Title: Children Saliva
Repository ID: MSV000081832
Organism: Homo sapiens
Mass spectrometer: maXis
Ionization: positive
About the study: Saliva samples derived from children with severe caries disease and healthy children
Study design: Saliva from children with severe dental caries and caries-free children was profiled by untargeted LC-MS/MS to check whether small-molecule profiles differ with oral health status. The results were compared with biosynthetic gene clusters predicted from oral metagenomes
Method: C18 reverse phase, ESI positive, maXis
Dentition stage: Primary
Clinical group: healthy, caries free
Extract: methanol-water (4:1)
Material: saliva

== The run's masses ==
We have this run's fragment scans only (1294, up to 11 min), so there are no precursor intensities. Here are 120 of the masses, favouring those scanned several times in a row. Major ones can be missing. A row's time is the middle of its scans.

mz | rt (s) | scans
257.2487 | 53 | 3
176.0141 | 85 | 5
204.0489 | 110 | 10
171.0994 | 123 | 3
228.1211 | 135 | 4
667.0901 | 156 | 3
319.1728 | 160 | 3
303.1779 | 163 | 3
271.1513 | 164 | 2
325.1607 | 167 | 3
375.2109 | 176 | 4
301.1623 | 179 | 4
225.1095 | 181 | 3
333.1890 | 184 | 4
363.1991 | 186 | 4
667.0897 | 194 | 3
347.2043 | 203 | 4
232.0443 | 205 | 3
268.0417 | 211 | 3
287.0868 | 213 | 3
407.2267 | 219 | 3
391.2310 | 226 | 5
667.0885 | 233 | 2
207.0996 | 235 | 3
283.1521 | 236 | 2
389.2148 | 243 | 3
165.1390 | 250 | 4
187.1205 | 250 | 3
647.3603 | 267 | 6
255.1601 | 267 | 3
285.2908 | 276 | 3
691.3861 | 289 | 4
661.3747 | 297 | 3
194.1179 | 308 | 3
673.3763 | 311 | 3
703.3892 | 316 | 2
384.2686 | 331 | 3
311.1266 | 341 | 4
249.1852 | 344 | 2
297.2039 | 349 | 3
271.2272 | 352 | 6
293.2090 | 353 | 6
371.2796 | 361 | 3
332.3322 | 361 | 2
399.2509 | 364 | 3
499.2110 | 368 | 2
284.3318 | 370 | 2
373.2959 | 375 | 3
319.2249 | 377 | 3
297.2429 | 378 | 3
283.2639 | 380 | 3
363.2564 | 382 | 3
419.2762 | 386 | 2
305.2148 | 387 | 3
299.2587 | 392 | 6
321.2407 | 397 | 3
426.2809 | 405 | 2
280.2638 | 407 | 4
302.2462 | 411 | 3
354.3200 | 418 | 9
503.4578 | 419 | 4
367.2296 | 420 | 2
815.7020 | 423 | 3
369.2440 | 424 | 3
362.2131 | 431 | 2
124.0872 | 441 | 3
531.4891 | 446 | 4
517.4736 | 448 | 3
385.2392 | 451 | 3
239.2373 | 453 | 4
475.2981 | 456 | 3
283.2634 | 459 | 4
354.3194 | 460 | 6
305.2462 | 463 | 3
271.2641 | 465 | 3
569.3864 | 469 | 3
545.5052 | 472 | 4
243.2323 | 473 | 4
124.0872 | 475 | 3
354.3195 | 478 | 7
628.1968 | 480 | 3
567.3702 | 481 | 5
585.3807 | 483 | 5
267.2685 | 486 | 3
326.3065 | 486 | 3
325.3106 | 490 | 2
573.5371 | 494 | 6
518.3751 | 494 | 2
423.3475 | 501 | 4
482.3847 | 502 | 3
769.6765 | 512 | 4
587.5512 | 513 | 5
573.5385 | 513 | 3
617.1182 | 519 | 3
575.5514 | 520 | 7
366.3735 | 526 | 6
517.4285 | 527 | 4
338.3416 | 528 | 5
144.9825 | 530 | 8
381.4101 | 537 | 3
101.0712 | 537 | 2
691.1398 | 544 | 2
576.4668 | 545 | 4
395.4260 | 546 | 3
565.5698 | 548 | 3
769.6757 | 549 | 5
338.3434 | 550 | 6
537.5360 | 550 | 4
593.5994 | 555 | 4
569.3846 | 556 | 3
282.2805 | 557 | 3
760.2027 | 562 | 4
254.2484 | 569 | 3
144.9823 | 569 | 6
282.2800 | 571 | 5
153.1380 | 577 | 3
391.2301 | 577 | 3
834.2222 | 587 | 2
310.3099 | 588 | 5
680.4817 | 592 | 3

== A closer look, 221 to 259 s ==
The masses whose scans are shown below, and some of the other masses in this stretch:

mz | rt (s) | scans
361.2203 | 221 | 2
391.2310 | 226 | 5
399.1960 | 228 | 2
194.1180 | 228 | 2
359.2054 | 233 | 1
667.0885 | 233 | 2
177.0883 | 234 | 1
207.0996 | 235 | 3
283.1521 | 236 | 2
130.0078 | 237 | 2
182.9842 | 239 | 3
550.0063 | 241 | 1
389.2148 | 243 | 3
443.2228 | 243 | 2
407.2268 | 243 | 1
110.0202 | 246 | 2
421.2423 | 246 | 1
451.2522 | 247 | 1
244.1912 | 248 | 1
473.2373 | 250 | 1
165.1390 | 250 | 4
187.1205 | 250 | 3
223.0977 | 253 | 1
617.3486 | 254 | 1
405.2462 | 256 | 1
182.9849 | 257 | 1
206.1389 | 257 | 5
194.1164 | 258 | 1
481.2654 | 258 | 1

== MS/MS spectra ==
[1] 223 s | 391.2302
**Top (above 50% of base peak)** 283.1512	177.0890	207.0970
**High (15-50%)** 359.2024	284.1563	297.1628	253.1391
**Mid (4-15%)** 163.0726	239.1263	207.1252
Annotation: C15H30N6O6, [M+H]+: Hexa(methoxymethyl)melamine or an isomer (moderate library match). COCN(COC)c1nc(N(COC)COC)nc(N(COC)COC)n1. (Organonitrogen compounds).
Peak formulas, by exact mass: 177.0890 C7H9N6+ | 207.0970 C7H15N2O5+ | 253.1391 C9H21N2O6+ | 283.1512 C13H21N3O4+• | 359.2024 C14H27N6O5+ loss of CH4O

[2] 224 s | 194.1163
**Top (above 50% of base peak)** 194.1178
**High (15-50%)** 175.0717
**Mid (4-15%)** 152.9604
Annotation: Ion formula probably C11H16NO2+. This scan alone may not settle the call.

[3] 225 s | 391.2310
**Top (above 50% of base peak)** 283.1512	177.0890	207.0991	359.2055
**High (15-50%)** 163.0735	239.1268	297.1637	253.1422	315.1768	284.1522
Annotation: Formula C15H30N6O6, ion [M+H]+. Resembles Hexa(methoxymethyl)melamine (COCN(COC)c1nc(N(COC)COC)nc(N(COC)COC)n1) but not peak for peak; possibly an isomer.
Peak formulas, by exact mass: 177.0890 C7H9N6+ | 207.0991 C8H11N6O+ | 283.1512 C13H21N3O4+• | 315.1768 C12H23N6O4+ loss of C3H8O2 | 359.2055 C14H27N6O5+ loss of CH4O

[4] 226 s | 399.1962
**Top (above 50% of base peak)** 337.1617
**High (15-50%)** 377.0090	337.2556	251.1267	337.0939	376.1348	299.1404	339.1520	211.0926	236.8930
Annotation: Ion formula probably C14H28N6NaO6+. Another ion of the same compound would help confirm this. Some main peaks are unassigned, so the spectrum may be mixed.

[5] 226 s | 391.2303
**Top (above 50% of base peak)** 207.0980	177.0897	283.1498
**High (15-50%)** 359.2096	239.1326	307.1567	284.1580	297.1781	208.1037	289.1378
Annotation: Likely Hexa(methoxymethyl)melamine, COCN(COC)c1nc(N(COC)COC)nc(N(COC)COC)n1 (C15H30N6O6, [M+H]+). Confidence 0.75.
Peak formulas, by exact mass: 284.1580 C8H22N5O6+ | 297.1781 C10H25N4O6+ loss of C5H6N2
Candidates for C15H30N6O6 [M+H]+, with the chance of each: Hexa(methoxymethyl)melamine, COCN(COC)c1nc(N(COC)COC)nc(N(COC)COC)n1, p=0.75 | other, p=0.25

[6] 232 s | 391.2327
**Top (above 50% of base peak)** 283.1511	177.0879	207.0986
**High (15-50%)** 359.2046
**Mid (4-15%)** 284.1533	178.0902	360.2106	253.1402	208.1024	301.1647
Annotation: Putatively Hexa(methoxymethyl)melamine (C15H30N6O6, [M+H]+): COCN(COC)c1nc(N(COC)COC)nc(N(COC)COC)n1.
Peak formulas, by exact mass: 253.1402 C9H21N2O6+ | 283.1511 C13H21N3O4+• | 359.2046 C14H27N6O5+ loss of CH4O

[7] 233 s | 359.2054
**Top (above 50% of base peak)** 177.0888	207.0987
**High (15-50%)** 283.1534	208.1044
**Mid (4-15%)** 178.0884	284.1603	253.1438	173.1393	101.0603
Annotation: Composition C14H27N6O5+; not identified further. Confidence 0.97. Likely class: Organonitrogen compounds.
Peak formulas, by exact mass: 101.0603 C5H9O2+ | 173.1393 C7H17N4O+ | 177.0888 C7H9N6+ | 207.0987 C7H15N2O5+ | 283.1534 C13H21N3O4+• | 284.1603 C13H22N3O4+ loss of CH5N3O

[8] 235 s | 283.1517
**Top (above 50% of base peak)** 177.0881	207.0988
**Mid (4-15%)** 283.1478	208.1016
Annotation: Ion formula probably C11H19N6O3+. May be an in-source fragment. Confidence 0.80.
Peak formulas, by exact mass: 177.0881 C7H9N6+ | 207.0988 C8H11N6O+ loss of C3H8O2 | 283.1478 C11H19N6O3+ precursor

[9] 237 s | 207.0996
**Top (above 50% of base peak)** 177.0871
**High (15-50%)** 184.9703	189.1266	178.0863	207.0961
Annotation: Ion formula probably C8H11N6O+. May be an in-source fragment. Confidence 0.82.
Peak formulas, by exact mass: 177.0871 C7H9N6+ loss of CH2O

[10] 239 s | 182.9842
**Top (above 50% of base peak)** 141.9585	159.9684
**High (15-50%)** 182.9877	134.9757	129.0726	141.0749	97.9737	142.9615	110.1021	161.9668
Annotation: Reads as inorganic or metal-containing ion. This scan alone may not settle the call. Confidence 0.78.

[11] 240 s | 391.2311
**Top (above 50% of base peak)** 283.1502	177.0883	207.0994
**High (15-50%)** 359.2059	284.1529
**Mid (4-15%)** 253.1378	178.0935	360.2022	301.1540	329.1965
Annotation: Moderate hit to Hexa(methoxymethyl)melamine, COCN(COC)c1nc(N(COC)COC)nc(N(COC)COC)n1; C15H30N6O6 as [M+H]+. The formula is firmer than the structure.
Peak formulas, by exact mass: 177.0883 C7H9N6+ | 207.0994 C8H11N6O+ | 359.2059 C14H27N6O5+ loss of CH4O

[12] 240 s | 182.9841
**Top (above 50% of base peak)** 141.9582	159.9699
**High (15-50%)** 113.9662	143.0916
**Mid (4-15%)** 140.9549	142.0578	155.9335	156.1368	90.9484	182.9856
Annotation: Reads as inorganic or metal-containing ion. Confidence 0.80.

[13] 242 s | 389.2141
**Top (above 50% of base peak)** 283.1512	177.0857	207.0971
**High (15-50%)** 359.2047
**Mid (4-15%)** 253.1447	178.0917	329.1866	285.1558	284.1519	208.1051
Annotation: C15H29N6O6+; most likely C15H28N6O6 as [M+H]+. No structure assigned. Confidence 0.74.
Peak formulas, by exact mass: 207.0971 C7H15N2O5+ | 283.1512 C11H19N6O3+ | 359.2047 C14H27N6O5+ loss of CH2O
Candidates for C15H28N6O6 [M+H]+, with the chance of each: COCN(COC)c1nc(N(COC)COC)nc(N2COC(C)OC2)n1, p=0.09 | COCN(CC=O)c1nc(N(COC)COC)nc(N(COC)COC)n1, p=0.06 | other, p=0.85

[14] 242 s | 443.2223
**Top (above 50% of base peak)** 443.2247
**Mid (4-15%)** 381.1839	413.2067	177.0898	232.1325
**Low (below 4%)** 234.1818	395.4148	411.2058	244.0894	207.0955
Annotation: Tentatively COCOCN(COC)c1nc(N(COC)COC)nc(N(COC)COC)n1 or a related isomer (C16H32N6O7, [M+Na]+). Confidence 0.50. Likely class: Organonitrogen compounds. This scan alone may not settle the call.
Peak formulas, by exact mass: 207.0955 C6H12N6NaO+ | 381.1839 C14H26N6NaO5+ loss of C2H6O2 | 443.2247 C16H32N6NaO7+ precursor
Candidates for C16H32N6O7 [M+Na]+, with the chance of each: COCOCN(COC)c1nc(N(COC)COC)nc(N(COC)COC)n1, p=0.22 | COCN(COC)c1nc(N(COC)COC)nc(N(COC)COCCO)n1 (in silico), p=0.10 | other, p=0.68

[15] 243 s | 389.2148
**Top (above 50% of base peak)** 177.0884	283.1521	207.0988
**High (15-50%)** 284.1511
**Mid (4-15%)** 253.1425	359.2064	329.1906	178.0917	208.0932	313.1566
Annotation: C15H29N6O6+; most likely C15H28N6O6 as [M+H]+. No structure assigned. Confidence 0.75.
Peak formulas, by exact mass: 177.0884 C7H9N6+ | 208.0932 C6H14N3O5+ | 283.1521 C11H19N6O3+ | 329.1906 C13H25N6O4+ loss of C2H4O2
Candidates for C15H28N6O6 [M+H]+, with the chance of each: COCN(COC)c1nc(N(COC)COC)nc(N2COC(C)OC2)n1, p=0.09 | COCN(CC=O)c1nc(N(COC)COC)nc(N(COC)COC)n1, p=0.06 | other, p=0.85

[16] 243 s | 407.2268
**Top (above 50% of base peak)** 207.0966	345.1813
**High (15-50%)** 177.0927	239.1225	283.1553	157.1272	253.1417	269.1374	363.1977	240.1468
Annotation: Ion formula probably C15H31N6O7+. Confidence 0.63.
Peak formulas, by exact mass: 207.0966 C7H15N2O5+ | 239.1225 C8H19N2O6+ | 363.1977 C13H27N6O6+ loss of C2H4O
Candidates for C15H30N6O7 [M+H]+, with the chance of each: COCOCN(COC)c1nc(N(CO)COC)nc(N(COC)COC)n1, p=0.26 | other, p=0.74

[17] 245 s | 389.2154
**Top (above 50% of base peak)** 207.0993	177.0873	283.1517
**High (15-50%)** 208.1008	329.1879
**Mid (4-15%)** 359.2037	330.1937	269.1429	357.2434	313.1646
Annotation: C15H29N6O6+; most likely C15H28N6O6 as [M+H]+. No structure assigned. Confidence 0.73.
Peak formulas, by exact mass: 207.0993 C8H11N6O+ | 283.1517 C11H19N6O3+ | 359.2037 C14H27N6O5+ loss of CH2O
Candidates for C15H28N6O6 [M+H]+, with the chance of each: COCN(COC)c1nc(N(COC)COC)nc(N2COC(C)OC2)n1, p=0.09 | COCN(CC=O)c1nc(N(COC)COC)nc(N(COC)COC)n1, p=0.06 | other, p=0.85

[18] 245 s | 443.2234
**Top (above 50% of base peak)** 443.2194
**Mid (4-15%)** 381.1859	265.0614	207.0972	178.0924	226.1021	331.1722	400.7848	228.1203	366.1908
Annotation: C16H32N6NaO7+; most likely C16H32N6O7 as [M+Na]+. No structure assigned. This scan alone may not settle the call. Confidence 0.79.
Candidates for C16H32N6O7 [M+Na]+, with the chance of each: COCOCN(COC)c1nc(N(COC)COC)nc(N(COC)COC)n1, p=0.22 | COCN(COC)c1nc(N(COC)COC)nc(N(COC)COCCO)n1 (in silico), p=0.10 | other, p=0.68

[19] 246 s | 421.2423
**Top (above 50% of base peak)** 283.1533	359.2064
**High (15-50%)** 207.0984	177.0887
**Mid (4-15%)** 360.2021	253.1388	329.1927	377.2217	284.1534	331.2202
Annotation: Appears at about the same time as scan 14, and the two masses fit one molecule, C16H32N6O7, as [M+Na]+ there and [M+H]+ here. Likely COCOCN(COC)c1nc(N(COC)COC)nc(N(COC)COC)n1 (C16H32N6O7, [M+H]+). Confidence 0.72. Likely class: Organonitrogen compounds.
Peak formulas, by exact mass: 177.0887 C7H9N6+ | 253.1388 C9H21N2O6+ | 329.1927 C13H25N6O4+ loss of C3H8O3 | 360.2021 C15H28N4O6+•
Candidates for C16H32N6O7 [M+H]+, with the chance of each: COCOCN(COC)c1nc(N(COC)COC)nc(N(COC)COC)n1, p=0.72 | other, p=0.28

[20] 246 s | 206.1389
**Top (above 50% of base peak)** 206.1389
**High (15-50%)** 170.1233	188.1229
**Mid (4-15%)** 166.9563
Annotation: Ion formula probably C9H20NO4+.

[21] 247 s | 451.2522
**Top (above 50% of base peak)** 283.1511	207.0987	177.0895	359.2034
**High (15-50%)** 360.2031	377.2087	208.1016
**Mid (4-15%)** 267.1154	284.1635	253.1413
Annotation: Ion formula probably C17H35N6O8+. Confidence 0.57.
Peak formulas, by exact mass: 177.0895 C9H11N3O+• | 283.1511 C10H23N2O7+ | 359.2034 C14H27N6O5+ loss of C3H8O3
Candidates for C17H34N6O8 [M+H]+, with the chance of each: COCOCN(COC)c1nc(N(COC)COC)nc(N(COC)COCOC)n1, p=0.16 | other, p=0.84

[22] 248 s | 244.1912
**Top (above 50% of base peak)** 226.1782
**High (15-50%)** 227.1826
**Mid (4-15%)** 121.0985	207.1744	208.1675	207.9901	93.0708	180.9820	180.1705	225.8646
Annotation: Composition C13H26NO3+; not identified further. This scan alone may not settle the call.

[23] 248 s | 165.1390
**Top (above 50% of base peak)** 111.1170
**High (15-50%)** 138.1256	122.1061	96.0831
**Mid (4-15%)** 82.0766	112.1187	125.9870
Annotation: C10H17N2+; most likely C10H16N2 as [M+H]+. No structure assigned. This scan alone may not settle the call. Confidence 0.76.
Peak formulas, by exact mass: 111.1170 C8H15+ loss of C2H2N2
Candidates for C10H16N2 [M+H]+, with the chance of each: 2,5-diisocyano-2,5-dimethylhexane, [C-]#[N+]C(C)(C)CCC(C)(C)[N+]#[C-], p=0.25 | 1,8-diisocyanooctane, [C-]#[N+]CCCCCCCC[N+]#[C-], p=0.11 | 2,2,5,5-tetramethylhexanedinitrile, CC(C)(C#N)CCC(C)(C)C#N, p=0.08 | 2,5-diisocyano-2,4-dimethylhexane, [C-]#[N+]C(C)C(C)CC(C)(C)[N+]#[C-], p=0.04 | other, p=0.52

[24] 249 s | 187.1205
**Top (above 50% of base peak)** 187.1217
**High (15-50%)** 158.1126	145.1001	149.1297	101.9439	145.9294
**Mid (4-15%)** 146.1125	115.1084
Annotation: Comes out with scan 23, and together they fit one molecule, C10H16N2, as [M+H]+ there and [M+Na]+ here. So this ion is probably C10H16N2Na+.

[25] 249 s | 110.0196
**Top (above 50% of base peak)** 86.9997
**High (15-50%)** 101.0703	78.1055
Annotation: Reads as inorganic or metal-containing ion. This scan alone may not settle the call. Confidence 0.76.

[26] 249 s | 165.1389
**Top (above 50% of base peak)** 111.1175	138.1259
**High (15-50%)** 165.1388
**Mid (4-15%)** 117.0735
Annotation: C10H17N2+; most likely C10H16N2 as [M+H]+. No structure assigned. Confidence 0.89.
Peak formulas, by exact mass: 111.1175 C8H15+ loss of C2H2N2 | 165.1388 C10H17N2+ precursor
Candidates for C10H16N2 [M+H]+, with the chance of each: 2,4-diisocyano-2,3,3-trimethylpentane, [C-]#[N+]C(C)C(C)(C)C(C)(C)[N+]#[C-], p=0.09 | 2,5-diisocyano-2,5-dimethylhexane, [C-]#[N+]C(C)(C)CCC(C)(C)[N+]#[C-], p=0.09 | 2,5-diisocyano-2,4-dimethylhexane, [C-]#[N+]C(C)C(C)CC(C)(C)[N+]#[C-], p=0.04 | other, p=0.78

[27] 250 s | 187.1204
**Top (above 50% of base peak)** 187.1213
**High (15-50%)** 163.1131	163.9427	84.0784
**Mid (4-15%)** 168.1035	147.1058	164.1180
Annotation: Comes out with scan 23, and together they fit one molecule, C10H16N2, as [M+H]+ there and [M+Na]+ here. The ion is then C10H16N2Na+.

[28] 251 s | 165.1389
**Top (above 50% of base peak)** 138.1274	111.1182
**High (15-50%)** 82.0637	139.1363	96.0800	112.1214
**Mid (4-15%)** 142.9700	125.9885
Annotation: C10H17N2+; most likely C10H16N2 as [M+H]+. No structure assigned. This scan alone may not settle the call. Confidence 0.76.
Peak formulas, by exact mass: 96.0800 C6H10N+ loss of C4H7N | 138.1274 C9H16N+ loss of HCN

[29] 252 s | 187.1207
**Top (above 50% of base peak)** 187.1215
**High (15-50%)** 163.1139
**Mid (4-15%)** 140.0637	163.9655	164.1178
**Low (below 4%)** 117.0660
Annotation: Elutes with scan 23, and the two masses fit one molecule, C10H16N2, as [M+H]+ there and [M+Na]+ here. The ion is then C10H16N2Na+.

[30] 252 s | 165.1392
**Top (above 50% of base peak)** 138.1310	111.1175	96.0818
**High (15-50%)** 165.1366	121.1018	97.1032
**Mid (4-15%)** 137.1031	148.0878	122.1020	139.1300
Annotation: Ion formula probably C10H17N2+. This scan alone may not settle the call.

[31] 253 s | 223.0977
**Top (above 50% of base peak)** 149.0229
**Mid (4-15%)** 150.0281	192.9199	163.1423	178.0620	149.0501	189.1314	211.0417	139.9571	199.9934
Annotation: C12H15O4+; most likely C12H14O4 as [M+H]+. No structure assigned. Confidence 0.83.
Peak formulas, by exact mass: 149.0229 C8H5O3+ loss of C4H10O
Candidates for C12H14O4 [M+H]+, with the chance of each: Monobutyl phthalate, CCCCOC(=O)c1ccccc1C(=O)O, p=0.44 | Diethyl phthalate, CCOC(=O)c1ccccc1C(=O)OCC, p=0.12 | other, p=0.44

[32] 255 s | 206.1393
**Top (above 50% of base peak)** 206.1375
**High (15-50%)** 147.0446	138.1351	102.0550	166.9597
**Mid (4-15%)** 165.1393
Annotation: Ion formula probably C9H20NO4+. This scan alone may not settle the call.

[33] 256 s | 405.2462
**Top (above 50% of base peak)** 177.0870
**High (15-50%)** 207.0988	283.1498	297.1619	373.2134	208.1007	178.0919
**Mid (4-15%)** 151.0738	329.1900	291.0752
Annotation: Tentatively CCOCN(COC)c1nc(N(COC)COC)nc(N(COC)COC)n1 (C16H32N6O6, [M+H]+). Confidence 0.67.
Peak formulas, by exact mass: 151.0738 C7H9N3O+•
Candidates for C16H32N6O6 [M+H]+, with the chance of each: CCOCN(COC)c1nc(N(COC)COC)nc(N(COC)COC)n1, p=0.67 | other, p=0.33

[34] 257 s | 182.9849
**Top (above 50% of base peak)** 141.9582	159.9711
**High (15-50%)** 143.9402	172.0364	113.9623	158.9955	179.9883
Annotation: Reads as inorganic or metal-containing ion. Confidence 0.80.

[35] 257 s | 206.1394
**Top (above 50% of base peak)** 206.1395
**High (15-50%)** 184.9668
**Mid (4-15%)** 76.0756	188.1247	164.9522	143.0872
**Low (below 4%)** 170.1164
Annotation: Composition C9H20NO4+; not identified further.

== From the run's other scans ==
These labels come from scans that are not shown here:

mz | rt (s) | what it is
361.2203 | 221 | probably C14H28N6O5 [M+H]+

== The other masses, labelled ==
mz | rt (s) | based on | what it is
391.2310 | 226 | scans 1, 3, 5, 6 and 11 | likely Hexa(methoxymethyl)melamine, C15H30N6O6 [M+H]+, usually a lab contaminant
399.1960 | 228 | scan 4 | tentatively C14H28N6NaO6+ (the spectrum may be mixed)
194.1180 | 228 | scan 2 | tentatively C11H16NO2+
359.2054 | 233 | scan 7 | C14H27N6O5+
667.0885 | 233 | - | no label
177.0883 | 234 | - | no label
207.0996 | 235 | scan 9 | tentatively C8H11N6O+
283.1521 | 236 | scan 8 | tentatively C11H19N6O3+
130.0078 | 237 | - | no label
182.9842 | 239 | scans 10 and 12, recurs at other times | probably an inorganic or metal-containing ion (perhaps background, or a peak's tail)
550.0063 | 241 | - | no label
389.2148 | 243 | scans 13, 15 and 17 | probably C15H28N6O6 [M+H]+
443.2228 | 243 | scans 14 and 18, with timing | probably [M+Na]+ of the molecule that gives 421.2423 (likely COCOCN(COC)c1nc(N(COC)COC)nc(N(COC)COC)n1), usually a lab contaminant
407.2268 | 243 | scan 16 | tentatively C15H31N6O7+
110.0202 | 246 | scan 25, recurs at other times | probably an inorganic or metal-containing ion (perhaps background, or a peak's tail)
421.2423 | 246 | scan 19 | likely COCOCN(COC)c1nc(N(COC)COC)nc(N(COC)COC)n1, C16H32N6O7 [M+H]+, usually a lab contaminant
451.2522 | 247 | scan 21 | tentatively C17H35N6O8+
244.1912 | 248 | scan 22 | probably C13H26NO3+
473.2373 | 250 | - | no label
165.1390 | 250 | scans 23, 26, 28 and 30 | probably C10H16N2 [M+H]+
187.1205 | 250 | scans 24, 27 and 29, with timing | probably [M+Na]+ of the molecule that gives 165.1390 (C10H16N2)
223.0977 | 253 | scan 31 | probably C12H14O4 [M+H]+
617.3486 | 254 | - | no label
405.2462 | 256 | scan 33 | tentatively CCOCN(COC)c1nc(N(COC)COC)nc(N(COC)COC)n1, C16H32N6O6 [M+H]+, usually a lab contaminant
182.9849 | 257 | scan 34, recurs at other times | probably an inorganic or metal-containing ion (perhaps background, or a peak's tail)
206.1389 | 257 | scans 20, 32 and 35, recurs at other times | tentatively C9H20NO4+ (perhaps background, or a peak's tail)
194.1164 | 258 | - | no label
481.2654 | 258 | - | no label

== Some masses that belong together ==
- At 246 s, 2 masses probably come from one molecule, likely COCOCN(COC)c1nc(N(COC)COC)nc(N(COC)COC)n1 (C16H32N6O7), usually a lab contaminant: 421.2423 [M+H]+ and 443.2228 [M+Na]+.
- At 250 s, 2 masses probably come from one molecule, C10H16N2: 165.1390 [M+H]+ and 187.1205 [M+Na]+.